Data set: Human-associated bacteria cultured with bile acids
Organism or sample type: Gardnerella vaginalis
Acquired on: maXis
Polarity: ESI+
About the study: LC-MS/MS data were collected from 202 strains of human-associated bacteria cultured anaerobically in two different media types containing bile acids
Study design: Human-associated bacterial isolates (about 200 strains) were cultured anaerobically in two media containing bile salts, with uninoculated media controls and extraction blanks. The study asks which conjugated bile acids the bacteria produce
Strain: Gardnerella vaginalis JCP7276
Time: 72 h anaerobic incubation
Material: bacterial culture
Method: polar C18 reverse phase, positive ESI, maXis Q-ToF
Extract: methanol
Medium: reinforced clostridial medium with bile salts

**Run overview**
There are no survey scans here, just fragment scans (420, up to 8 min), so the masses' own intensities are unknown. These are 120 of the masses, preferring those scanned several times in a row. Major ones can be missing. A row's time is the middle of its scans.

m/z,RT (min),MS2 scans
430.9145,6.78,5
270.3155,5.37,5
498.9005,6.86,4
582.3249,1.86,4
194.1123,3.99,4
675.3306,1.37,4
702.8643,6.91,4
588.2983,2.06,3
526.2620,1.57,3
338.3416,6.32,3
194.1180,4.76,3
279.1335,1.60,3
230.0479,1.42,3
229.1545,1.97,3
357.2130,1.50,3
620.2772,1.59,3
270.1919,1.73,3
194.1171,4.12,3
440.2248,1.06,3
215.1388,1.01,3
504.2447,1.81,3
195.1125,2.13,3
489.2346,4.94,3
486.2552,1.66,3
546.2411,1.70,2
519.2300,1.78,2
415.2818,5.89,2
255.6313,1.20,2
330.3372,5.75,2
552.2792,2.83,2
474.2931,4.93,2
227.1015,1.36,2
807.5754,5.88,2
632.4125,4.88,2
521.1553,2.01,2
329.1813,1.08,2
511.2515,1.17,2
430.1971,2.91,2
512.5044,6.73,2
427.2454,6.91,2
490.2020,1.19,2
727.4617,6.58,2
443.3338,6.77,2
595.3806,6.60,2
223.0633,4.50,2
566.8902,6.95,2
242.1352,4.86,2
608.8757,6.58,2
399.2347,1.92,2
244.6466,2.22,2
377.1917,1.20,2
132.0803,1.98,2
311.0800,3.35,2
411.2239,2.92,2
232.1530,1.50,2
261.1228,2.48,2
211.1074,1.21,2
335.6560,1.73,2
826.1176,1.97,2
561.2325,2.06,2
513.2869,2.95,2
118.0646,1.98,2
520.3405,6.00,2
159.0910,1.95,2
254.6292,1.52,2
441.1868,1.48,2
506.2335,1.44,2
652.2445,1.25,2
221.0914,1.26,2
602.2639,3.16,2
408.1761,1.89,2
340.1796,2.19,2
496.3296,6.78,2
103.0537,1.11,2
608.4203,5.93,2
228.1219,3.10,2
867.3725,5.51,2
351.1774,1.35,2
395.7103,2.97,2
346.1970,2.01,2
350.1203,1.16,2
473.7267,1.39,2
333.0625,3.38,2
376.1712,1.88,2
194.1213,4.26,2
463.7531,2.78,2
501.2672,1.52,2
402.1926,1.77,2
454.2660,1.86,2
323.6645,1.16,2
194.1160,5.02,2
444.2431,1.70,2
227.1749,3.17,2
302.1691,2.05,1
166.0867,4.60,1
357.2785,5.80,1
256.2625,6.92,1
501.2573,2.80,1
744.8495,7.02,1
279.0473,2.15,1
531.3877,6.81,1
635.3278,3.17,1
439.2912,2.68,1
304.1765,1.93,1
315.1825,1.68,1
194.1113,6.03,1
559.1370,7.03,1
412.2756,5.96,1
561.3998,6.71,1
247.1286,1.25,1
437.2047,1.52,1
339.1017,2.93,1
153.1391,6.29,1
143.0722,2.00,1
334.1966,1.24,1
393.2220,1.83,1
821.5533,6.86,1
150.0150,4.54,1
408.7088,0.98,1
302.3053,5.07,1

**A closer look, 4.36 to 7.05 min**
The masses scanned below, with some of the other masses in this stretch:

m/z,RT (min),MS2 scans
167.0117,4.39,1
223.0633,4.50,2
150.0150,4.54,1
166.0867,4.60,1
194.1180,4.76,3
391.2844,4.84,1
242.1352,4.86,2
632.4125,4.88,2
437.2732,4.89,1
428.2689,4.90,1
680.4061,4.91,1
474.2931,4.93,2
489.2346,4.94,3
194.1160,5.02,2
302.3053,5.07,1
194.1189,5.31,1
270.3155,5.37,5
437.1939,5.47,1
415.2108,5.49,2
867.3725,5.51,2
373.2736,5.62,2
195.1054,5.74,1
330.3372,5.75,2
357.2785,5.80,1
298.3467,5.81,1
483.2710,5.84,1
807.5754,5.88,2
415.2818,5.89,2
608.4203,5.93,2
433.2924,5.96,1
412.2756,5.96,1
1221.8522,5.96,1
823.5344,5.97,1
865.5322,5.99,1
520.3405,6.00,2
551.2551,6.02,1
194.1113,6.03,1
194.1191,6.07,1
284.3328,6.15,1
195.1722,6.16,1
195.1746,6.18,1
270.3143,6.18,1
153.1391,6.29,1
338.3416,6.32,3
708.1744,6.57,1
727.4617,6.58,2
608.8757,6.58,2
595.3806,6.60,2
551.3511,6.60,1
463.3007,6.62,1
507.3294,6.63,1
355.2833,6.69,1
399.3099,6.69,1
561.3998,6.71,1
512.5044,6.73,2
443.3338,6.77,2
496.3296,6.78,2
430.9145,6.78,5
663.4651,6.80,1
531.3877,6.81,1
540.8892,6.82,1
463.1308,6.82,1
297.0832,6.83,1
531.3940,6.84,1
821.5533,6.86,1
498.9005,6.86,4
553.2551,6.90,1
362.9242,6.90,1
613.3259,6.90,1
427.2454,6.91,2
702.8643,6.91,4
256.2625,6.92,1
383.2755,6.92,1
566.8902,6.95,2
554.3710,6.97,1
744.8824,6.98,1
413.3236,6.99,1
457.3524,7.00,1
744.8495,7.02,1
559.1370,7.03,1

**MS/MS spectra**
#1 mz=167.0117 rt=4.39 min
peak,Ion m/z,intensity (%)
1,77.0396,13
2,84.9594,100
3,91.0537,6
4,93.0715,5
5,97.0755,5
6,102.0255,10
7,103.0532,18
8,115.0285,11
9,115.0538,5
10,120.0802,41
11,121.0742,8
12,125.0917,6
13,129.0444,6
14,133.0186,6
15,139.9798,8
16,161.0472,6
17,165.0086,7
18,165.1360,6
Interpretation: Reads as inorganic or metal-containing ion. A better scan would help confirm this.

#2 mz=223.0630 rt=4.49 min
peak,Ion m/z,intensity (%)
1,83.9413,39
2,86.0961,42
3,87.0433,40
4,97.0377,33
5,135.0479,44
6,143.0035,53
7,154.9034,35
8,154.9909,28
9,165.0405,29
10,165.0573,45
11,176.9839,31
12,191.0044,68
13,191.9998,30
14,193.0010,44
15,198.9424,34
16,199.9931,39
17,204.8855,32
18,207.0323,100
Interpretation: By mass alone: 87.0433 C4H7O2+.

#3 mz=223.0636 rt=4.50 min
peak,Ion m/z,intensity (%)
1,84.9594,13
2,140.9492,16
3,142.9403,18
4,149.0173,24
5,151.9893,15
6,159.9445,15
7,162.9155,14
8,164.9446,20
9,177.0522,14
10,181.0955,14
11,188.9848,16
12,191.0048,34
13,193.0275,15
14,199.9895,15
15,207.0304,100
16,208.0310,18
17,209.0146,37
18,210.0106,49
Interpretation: Best ion formula, uncertain: C9H19S3+. A better scan would help confirm this. Some main peaks are unassigned, so the spectrum may be mixed.

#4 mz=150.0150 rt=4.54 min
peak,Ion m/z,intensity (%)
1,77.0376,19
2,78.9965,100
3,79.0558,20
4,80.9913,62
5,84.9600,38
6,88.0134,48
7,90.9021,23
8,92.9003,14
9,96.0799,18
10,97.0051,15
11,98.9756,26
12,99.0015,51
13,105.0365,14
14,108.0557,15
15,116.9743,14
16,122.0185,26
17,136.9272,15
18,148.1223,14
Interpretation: Unassigned.

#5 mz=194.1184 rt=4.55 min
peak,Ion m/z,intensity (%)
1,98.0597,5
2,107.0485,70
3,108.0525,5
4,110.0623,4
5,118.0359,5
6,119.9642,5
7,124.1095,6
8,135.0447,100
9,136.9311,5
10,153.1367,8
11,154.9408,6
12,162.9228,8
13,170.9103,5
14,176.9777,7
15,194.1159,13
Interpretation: Ion formula C11H16NO2+; adduct and structure open. A better scan would help confirm this.
Peak formulas, by exact mass: 98.0597 = C5H8NO+ (loss of C6H8O); 107.0485 = C7H7O+ (loss of C4H9NO); 135.0447 = C8H7O2+ (loss of C3H9N); 194.1159 = C11H16NO2+ precursor

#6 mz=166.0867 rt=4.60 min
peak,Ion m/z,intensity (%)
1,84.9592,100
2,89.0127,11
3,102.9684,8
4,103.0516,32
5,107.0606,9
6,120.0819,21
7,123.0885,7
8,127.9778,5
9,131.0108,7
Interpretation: Best ion formula, uncertain: C9H12NO2+. A better scan would help confirm this. Some main peaks are unassigned, so the spectrum may be mixed.

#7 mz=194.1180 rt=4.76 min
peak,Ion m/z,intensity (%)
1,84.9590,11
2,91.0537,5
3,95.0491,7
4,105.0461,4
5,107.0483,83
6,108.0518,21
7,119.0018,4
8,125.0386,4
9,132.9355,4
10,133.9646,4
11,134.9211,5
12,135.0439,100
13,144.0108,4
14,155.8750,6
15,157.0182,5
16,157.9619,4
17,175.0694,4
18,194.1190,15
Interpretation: Ion formula C11H16NO2+; adduct and structure open. A better scan would help confirm this.
Structure candidates, most likely first: (4-carboxyphenyl)methyl-trimethylazanium, C[N+](C)(C)Cc1ccc(C(=O)O)cc1 as [M]+ 13%; 2-phenyl-2-(trimethylazaniumyl)acetate, C[N+](C)(C)C(C(=O)[O-])c1ccccc1 as [M+H]+ 3%; C[N+](C)(C)CC(=O)c1ccc(O)cc1 as [M]+ (in silico) 3%; something else 81%
Peak formulas, by exact mass: 91.0537 = C7H7+; 95.0491 = C6H7O+ (loss of C5H9NO); 107.0483 = C7H7O+ (loss of C4H9NO); 135.0439 = C8H7O2+ (loss of C3H9N); 194.1190 = C11H16NO2+ precursor

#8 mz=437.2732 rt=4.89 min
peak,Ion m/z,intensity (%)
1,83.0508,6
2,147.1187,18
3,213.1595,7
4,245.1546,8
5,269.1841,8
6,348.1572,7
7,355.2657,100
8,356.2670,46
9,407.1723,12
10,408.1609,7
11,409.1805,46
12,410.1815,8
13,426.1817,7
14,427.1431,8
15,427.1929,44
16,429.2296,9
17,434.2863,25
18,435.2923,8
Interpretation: Best ion formula, uncertain: C25H41O4S+. A better scan would help confirm this. Some main peaks are unassigned, so the spectrum may be mixed.

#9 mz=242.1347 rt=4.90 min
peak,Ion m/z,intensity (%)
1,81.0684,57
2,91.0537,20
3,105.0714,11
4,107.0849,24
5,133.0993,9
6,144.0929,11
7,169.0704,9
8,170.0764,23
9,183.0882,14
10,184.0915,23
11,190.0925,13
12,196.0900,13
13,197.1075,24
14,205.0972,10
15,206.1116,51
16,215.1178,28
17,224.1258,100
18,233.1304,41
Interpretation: No annotation.

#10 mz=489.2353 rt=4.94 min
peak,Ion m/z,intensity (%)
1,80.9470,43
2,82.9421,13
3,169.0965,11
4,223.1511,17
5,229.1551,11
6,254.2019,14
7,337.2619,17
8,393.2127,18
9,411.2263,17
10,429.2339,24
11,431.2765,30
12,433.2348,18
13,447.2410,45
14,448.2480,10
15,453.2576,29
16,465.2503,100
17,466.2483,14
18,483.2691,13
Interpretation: Mass differences fit HCl to 453.2576.

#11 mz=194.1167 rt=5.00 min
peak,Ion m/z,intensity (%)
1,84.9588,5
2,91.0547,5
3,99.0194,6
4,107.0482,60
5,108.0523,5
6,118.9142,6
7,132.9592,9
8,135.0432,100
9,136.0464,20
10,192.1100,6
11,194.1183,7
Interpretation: Best ion formula, uncertain: C11H16NO2+. A better scan would help confirm this.
Peak formulas, by exact mass: 91.0547 = C7H7+; 107.0482 = C7H7O+ (loss of C4H9NO); 135.0432 = C8H7O2+ (loss of C3H9N); 194.1183 = C11H16NO2+ precursor

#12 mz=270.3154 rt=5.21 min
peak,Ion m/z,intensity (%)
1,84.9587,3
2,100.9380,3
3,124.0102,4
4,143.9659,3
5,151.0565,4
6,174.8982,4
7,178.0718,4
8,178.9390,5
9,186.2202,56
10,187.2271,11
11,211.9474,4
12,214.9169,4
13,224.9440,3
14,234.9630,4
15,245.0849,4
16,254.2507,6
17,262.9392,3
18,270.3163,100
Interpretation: Best ion formula, uncertain: C18H40N+.

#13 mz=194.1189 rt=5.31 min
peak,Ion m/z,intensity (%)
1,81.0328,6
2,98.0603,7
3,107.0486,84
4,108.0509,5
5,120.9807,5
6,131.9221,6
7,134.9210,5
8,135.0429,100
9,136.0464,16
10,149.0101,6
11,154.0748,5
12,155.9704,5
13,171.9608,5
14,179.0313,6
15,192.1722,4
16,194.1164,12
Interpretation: Ion formula C11H16NO2+; adduct and structure open. A better scan would help confirm this.

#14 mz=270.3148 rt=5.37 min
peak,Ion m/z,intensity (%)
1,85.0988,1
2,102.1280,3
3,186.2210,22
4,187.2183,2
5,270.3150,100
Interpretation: Ion formula C18H40N+; adduct and structure open. A better scan would help confirm this.
Peak formulas, by exact mass: 102.1280 = C6H16N+; 186.2210 = C12H28N+ (loss of C6H12); 270.3150 = C18H40N+ precursor

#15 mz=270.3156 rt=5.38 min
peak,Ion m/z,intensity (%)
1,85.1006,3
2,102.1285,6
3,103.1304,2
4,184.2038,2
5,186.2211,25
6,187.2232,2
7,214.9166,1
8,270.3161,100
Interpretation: Ion formula C18H40N+; adduct and structure open. A better scan would help confirm this.
Peak formulas, by exact mass: 85.1006 = C6H13+; 102.1285 = C6H16N+; 186.2211 = C12H28N+ (loss of C6H12); 270.3161 = C18H40N+ precursor

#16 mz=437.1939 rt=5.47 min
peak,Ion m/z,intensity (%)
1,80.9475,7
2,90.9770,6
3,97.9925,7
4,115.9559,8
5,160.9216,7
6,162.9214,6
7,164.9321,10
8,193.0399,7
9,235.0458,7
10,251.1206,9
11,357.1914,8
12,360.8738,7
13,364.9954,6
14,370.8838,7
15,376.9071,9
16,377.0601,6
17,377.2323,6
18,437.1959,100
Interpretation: Best ion formula, uncertain: C24H30NaO6+. A better scan would help confirm this.

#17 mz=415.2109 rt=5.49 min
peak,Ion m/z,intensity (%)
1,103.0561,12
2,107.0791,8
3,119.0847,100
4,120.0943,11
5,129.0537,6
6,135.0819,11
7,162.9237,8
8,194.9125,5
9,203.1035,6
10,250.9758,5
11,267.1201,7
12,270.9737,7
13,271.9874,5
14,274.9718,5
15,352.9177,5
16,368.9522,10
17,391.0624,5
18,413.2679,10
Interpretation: [M+H]+ of C24H30O6; a weak lead is Dimethyldibenzylidene sorbitol, Cc1ccc(C2OC3COC(c4ccc(C)c(C)c4)OC3C(C(O)CO)O2)cc1C or something close to it.
Structure candidates, most likely first: Dimethyldibenzylidene sorbitol, Cc1ccc(C2OC3COC(c4ccc(C)c(C)c4)OC3C(C(O)CO)O2)cc1C as [M+H]+ 34%; CCc1ccc(C2OC3COC(c4ccc(CC)cc4)OC3C(C(O)CO)O2)cc1 as [M+H]+ 13%; Schizandrin, COc1cc2c(c(OC)c1OC)-c1c(cc(OC)c(OC)c1OC)CC(C)(O)C(C)C2 as [M+H-H2O]+ 3%; something else 50%
Peak formulas, by exact mass: 119.0847 = C9H11+; 120.0943 = C9H12+•; 129.0537 = C6H9O3+

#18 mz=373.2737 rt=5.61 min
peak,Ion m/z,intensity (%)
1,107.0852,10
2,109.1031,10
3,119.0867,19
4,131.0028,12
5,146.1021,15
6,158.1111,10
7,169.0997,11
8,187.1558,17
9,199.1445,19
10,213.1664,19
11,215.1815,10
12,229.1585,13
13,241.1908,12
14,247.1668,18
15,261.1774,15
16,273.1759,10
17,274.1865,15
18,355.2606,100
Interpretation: Ion formula C24H37O3+; adduct and structure open.

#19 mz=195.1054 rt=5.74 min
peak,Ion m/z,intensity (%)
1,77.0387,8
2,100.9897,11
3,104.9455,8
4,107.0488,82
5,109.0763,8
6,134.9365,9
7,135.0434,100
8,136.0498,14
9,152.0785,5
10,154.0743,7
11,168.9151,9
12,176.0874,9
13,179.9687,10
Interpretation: Not annotated.

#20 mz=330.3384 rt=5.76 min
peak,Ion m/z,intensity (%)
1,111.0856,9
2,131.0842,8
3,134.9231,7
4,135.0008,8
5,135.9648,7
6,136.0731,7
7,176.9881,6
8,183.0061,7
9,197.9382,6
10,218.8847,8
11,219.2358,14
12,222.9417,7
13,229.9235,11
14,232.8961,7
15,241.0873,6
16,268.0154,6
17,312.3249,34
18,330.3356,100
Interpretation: Ion formula C20H44NO2+; adduct and structure open. A better scan would help confirm this.

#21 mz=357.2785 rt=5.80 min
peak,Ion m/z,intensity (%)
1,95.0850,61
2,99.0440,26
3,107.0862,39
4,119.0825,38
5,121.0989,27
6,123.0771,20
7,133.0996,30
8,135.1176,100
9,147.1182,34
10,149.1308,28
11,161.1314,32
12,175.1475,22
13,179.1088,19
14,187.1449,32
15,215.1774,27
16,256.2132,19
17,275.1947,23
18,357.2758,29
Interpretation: Ion formula C24H37O2+; adduct and structure open.

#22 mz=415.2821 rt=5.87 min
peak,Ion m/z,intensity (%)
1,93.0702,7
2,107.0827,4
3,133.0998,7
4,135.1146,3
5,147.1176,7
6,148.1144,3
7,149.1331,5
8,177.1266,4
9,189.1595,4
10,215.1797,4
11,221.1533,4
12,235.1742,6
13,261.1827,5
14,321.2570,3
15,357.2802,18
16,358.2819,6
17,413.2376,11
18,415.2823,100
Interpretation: C24H40NaO4+; most likely C24H40O4 as [M+Na]+. No structure assigned. Likely class: Steroids and steroid derivatives.
Structure candidates for C24H40O4 [M+Na]+, most likely first: Hyodeoxycholic acid, CC(CCC(=O)O)C1CCC2C3CC(O)C4CC(O)CCC4(C)C3CCC12C 10%; Deoxycholic acid, CC(CCC(=O)O)C1CCC2C3CCC4CC(O)CCC4(C)C3CC(O)C12C 5%; ChenoDeoxyCholic acid, CC(CCC(=O)O)C1CCC2C3C(O)CC4CC(O)CCC4(C)C3CCC12C 4%; CC(CCC(=O)O)C1CCC2C3CCC4CC(O)CCC4(C)C3C(O)CC12C 3%; something else 78%
Peak formulas, by exact mass: 93.0702 = C7H9+; 147.1176 = C11H15+; 149.1331 = C11H17+; 177.1266 = C12H17O+; 215.1797 = C16H23+; 221.1533 = C14H21O2+; 261.1827 = C15H26NaO2+; 357.2802 = C24H37O2+; 415.2823 = C24H40NaO4+ precursor

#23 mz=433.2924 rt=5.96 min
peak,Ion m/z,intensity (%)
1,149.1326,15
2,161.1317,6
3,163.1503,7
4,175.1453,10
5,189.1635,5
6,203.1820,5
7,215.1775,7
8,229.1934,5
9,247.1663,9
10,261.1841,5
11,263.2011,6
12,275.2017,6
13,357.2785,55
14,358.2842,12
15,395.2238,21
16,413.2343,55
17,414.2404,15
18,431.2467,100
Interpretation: Ion formula C24H42NaO5+; adduct and structure open. This ion alone may not settle the call. Some main peaks are unassigned, so the spectrum may be mixed.

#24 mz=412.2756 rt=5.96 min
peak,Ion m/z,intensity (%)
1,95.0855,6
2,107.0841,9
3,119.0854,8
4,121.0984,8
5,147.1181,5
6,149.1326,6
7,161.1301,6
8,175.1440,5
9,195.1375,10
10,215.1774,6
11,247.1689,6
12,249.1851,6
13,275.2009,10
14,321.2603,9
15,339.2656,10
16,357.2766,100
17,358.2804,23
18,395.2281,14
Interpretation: By mass alone: 149.1326 C11H17+, 119.0854 C9H11+, 95.0855 C7H11+.

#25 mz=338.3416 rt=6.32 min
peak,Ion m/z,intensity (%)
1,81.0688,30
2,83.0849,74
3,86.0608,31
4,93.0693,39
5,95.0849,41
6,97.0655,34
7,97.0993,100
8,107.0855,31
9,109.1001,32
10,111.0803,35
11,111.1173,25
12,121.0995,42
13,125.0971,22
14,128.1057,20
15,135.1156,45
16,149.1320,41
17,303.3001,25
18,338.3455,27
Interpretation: Ion formula C22H44NO+; adduct and structure open.
Peak formulas, by exact mass: 83.0849 = C6H11+; 86.0608 = C4H8NO+; 93.0693 = C7H9+; 95.0849 = C7H11+; 97.0655 = C6H9O+; 107.0855 = C8H11+; 111.0803 = C7H11O+; 111.1173 = C8H15+; 149.1320 = C11H17+; 338.3455 = C22H44NO+ precursor

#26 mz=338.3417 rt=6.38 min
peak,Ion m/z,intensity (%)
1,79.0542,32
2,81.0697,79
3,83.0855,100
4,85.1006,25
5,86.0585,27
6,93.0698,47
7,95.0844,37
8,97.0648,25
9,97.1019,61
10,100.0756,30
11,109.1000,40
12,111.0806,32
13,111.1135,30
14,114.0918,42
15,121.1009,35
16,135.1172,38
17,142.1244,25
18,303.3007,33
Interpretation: C22H44NO+; most likely C22H43NO as [M+H]+. No structure assigned. Likely class: Fatty Acyls.
Peak formulas, by exact mass: 79.0542 = C6H7+; 81.0697 = C6H9+; 83.0855 = C6H11+; 85.1006 = C6H13+; 93.0698 = C7H9+; 97.0648 = C6H9O+; 97.1019 = C7H13+; 100.0756 = C5H10NO+; 111.0806 = C7H11O+; 114.0918 = C6H12NO+; 121.1009 = C9H13+; 135.1172 = C10H15+

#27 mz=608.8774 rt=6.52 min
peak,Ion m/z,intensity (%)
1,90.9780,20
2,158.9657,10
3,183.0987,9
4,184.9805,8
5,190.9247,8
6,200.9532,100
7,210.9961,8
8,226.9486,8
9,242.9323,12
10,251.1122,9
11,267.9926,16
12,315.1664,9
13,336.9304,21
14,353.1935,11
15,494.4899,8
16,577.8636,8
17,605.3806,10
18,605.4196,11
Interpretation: Reads as inorganic or metal-containing ion. A better scan would help confirm this.

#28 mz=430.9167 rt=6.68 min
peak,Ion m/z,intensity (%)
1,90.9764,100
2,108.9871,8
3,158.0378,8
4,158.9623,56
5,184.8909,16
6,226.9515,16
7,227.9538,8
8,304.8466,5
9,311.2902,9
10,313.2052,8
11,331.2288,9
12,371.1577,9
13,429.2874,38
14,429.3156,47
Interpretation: Reads as salt cluster ion.

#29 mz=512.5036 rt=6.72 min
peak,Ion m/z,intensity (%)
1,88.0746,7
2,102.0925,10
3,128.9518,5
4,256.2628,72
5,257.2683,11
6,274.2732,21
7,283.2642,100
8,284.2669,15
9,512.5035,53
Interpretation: Ion formula C32H66NO3+; adduct and structure open. A better scan would help confirm this.
Peak formulas, by exact mass: 256.2628 = C16H34NO+; 274.2732 = C16H36NO2+; 283.2642 = C18H35O2+; 512.5035 = C32H66NO3+ precursor

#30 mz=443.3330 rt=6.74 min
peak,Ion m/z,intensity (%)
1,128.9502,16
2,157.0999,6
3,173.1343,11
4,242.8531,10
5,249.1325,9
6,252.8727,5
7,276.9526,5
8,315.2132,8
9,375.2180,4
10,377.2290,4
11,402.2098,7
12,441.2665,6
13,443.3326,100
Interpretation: Best ion formula, uncertain: C29H44FO2+.

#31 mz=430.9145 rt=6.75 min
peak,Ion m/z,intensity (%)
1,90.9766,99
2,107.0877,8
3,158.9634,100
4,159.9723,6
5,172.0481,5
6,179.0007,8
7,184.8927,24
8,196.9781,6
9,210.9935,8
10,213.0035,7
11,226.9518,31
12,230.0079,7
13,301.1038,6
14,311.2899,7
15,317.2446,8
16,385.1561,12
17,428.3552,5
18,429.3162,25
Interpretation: Reads as salt cluster ion.

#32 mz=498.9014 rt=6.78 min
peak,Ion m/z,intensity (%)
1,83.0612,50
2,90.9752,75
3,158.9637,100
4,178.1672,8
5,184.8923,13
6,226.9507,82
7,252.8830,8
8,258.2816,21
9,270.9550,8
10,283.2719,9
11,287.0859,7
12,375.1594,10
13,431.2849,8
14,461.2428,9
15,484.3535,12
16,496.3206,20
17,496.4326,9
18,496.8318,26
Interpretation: Reads as salt cluster ion.

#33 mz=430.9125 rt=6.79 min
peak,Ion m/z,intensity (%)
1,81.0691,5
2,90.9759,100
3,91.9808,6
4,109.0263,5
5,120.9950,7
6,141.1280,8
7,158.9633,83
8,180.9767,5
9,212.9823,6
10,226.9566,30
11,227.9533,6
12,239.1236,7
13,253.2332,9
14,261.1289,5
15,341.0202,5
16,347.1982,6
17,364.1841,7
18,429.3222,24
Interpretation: Reads as salt cluster ion.

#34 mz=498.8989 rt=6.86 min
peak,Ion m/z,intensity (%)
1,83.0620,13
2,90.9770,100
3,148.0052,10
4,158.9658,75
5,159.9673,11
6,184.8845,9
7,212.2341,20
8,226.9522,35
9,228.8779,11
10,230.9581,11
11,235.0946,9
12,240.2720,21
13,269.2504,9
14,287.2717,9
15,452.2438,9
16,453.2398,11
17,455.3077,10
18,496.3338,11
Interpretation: Reads as salt cluster ion. A better scan would help confirm this.

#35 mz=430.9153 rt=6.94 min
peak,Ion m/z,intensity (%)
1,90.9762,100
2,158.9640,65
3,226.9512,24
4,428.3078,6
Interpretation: Reads as salt cluster ion.

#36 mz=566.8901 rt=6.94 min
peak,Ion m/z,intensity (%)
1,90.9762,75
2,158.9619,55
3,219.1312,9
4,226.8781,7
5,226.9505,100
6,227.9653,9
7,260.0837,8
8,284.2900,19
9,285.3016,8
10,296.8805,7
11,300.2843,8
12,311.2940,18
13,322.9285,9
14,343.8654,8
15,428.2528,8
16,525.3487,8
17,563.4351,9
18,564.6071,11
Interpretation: Reads as salt cluster ion. A better scan would help confirm this.

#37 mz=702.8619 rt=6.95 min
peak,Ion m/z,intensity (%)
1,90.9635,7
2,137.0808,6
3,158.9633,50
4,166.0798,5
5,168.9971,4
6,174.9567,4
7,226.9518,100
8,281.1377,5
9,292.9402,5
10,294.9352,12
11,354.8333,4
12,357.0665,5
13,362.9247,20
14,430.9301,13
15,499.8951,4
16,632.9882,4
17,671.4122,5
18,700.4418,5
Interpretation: Reads as salt cluster ion. A better scan would help confirm this.

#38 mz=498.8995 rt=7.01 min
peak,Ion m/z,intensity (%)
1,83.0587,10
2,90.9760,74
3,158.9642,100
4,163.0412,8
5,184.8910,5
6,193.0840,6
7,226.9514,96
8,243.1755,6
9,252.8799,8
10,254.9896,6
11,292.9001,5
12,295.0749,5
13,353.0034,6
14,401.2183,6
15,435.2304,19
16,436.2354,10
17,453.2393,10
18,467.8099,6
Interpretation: Reads as salt cluster ion.

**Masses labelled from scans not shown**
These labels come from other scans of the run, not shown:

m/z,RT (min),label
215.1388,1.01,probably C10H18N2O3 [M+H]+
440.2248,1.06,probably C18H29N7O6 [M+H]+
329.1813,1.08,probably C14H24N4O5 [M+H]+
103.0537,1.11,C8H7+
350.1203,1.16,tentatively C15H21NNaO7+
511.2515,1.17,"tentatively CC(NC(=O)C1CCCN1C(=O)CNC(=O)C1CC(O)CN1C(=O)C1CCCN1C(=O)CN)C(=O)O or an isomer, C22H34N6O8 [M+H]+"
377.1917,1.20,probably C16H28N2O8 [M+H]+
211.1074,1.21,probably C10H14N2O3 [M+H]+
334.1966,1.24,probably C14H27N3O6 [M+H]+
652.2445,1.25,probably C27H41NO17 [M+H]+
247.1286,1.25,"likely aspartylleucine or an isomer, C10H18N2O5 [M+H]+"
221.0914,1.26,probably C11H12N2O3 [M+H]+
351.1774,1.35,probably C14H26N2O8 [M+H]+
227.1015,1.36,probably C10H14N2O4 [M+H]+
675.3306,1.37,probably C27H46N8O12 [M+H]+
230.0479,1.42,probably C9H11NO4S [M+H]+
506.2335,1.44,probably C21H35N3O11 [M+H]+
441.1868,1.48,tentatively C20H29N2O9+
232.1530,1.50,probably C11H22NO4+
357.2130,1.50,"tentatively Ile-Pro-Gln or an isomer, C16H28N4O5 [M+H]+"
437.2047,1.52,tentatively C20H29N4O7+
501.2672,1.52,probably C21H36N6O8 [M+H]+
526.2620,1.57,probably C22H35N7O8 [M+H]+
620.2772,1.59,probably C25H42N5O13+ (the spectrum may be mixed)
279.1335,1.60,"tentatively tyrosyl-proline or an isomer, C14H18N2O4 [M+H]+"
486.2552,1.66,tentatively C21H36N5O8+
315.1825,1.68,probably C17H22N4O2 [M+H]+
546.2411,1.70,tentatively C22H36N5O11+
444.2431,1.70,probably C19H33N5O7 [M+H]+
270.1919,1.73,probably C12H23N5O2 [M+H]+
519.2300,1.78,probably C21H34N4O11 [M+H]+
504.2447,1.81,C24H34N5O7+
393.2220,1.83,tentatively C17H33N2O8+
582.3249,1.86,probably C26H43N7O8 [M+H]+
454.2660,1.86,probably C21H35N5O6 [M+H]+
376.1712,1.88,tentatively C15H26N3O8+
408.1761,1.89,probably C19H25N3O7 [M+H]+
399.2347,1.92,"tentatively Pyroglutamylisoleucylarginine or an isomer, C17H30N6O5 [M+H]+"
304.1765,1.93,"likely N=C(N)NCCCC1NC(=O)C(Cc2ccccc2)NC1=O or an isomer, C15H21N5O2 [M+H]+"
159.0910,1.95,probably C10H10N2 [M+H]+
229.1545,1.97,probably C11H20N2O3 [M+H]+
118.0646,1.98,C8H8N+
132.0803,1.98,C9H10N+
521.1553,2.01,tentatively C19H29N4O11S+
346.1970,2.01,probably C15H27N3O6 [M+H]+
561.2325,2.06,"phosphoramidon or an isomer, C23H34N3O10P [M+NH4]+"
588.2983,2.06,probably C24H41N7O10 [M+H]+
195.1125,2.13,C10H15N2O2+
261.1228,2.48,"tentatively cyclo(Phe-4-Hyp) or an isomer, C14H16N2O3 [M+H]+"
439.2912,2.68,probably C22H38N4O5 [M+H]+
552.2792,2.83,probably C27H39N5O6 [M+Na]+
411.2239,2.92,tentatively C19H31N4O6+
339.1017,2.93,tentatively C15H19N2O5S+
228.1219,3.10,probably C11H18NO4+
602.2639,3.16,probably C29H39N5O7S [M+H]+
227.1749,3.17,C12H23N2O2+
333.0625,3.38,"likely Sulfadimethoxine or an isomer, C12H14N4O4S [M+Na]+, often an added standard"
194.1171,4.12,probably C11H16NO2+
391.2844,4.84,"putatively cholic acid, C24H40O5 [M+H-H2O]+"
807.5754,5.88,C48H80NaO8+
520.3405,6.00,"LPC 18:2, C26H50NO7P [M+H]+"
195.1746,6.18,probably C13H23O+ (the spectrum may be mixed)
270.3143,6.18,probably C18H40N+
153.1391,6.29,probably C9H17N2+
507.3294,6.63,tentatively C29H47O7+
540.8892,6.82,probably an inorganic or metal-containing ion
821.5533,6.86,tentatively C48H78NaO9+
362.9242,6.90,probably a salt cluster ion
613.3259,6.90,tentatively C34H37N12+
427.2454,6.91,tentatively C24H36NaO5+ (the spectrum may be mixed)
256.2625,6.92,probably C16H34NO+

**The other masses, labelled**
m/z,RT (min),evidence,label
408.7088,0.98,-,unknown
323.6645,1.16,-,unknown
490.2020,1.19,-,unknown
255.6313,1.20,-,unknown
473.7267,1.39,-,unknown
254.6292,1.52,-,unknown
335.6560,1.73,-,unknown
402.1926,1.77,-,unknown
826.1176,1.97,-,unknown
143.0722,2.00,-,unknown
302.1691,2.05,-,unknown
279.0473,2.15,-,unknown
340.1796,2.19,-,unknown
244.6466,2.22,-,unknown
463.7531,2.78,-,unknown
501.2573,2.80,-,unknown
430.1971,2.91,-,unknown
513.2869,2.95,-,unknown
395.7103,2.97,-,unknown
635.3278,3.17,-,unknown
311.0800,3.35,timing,"probably [M+H]+ of the molecule that gives 333.0625 (likely Sulfadimethoxine or an isomer), often an added standard"
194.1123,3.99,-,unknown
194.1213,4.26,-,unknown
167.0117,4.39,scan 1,probably an inorganic or metal-containing ion
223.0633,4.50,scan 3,tentatively C9H19S3+ (the spectrum may be mixed)
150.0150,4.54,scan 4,unknown
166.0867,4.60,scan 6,tentatively C9H12NO2+ (the spectrum may be mixed)
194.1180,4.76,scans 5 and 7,probably C11H16NO2+
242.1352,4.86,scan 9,unknown
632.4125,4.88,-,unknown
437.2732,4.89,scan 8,tentatively C25H41O4S+ (the spectrum may be mixed)
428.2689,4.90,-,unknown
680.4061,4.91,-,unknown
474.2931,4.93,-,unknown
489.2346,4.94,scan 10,unknown
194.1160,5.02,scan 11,tentatively C11H16NO2+
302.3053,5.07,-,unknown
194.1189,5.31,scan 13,probably C11H16NO2+
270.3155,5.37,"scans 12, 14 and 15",tentatively C18H40N+
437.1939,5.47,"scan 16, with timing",probably [M+Na]+ of the molecule that gives 415.2108 (tentatively Dimethyldibenzylidene sorbitol or an isomer)
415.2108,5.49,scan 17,"tentatively Dimethyldibenzylidene sorbitol or an isomer, C24H30O6 [M+H]+"
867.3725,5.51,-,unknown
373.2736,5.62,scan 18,probably C24H37O3+
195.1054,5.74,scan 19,unknown
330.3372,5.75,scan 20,probably C20H44NO2+
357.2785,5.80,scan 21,probably C24H37O2+
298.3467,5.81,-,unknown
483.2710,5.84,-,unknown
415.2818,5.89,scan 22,probably C24H40O4 [M+Na]+
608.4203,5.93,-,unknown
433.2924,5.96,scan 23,probably C24H42NaO5+ (the spectrum may be mixed)
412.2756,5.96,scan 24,unknown
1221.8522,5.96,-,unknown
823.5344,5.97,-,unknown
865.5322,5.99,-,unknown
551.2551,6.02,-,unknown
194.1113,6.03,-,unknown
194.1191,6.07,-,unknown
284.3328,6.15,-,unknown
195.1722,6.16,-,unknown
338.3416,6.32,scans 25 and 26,probably C22H43NO [M+H]+
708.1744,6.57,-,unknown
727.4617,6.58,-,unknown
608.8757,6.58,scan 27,probably an inorganic or metal-containing ion
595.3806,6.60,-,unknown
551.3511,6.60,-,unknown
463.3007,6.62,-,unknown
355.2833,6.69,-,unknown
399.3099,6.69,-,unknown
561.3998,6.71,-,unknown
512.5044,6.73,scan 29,probably C32H66NO3+
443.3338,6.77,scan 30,tentatively C29H44FO2+
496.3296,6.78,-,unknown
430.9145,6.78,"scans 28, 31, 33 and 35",probably a salt cluster ion
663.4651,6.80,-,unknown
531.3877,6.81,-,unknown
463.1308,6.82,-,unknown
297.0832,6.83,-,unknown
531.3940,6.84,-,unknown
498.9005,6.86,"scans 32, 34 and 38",probably a salt cluster ion
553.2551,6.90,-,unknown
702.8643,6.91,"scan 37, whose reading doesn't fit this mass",unknown
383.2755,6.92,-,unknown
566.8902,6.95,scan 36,probably a salt cluster ion
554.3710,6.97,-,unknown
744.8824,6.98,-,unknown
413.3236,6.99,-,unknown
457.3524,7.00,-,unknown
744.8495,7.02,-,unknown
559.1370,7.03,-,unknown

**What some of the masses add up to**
- At 3.38 min, 2 masses probably come from one molecule, likely Sulfadimethoxine or an isomer (C12H14N4O4S), often an added standard: 333.0625 [M+Na]+ and 311.0800 [M+H]+.
- At 5.49 min, 2 masses probably come from one molecule, tentatively Dimethyldibenzylidene sorbitol or an isomer (C24H30O6): 415.2108 [M+H]+ and 437.1939 [M+Na]+.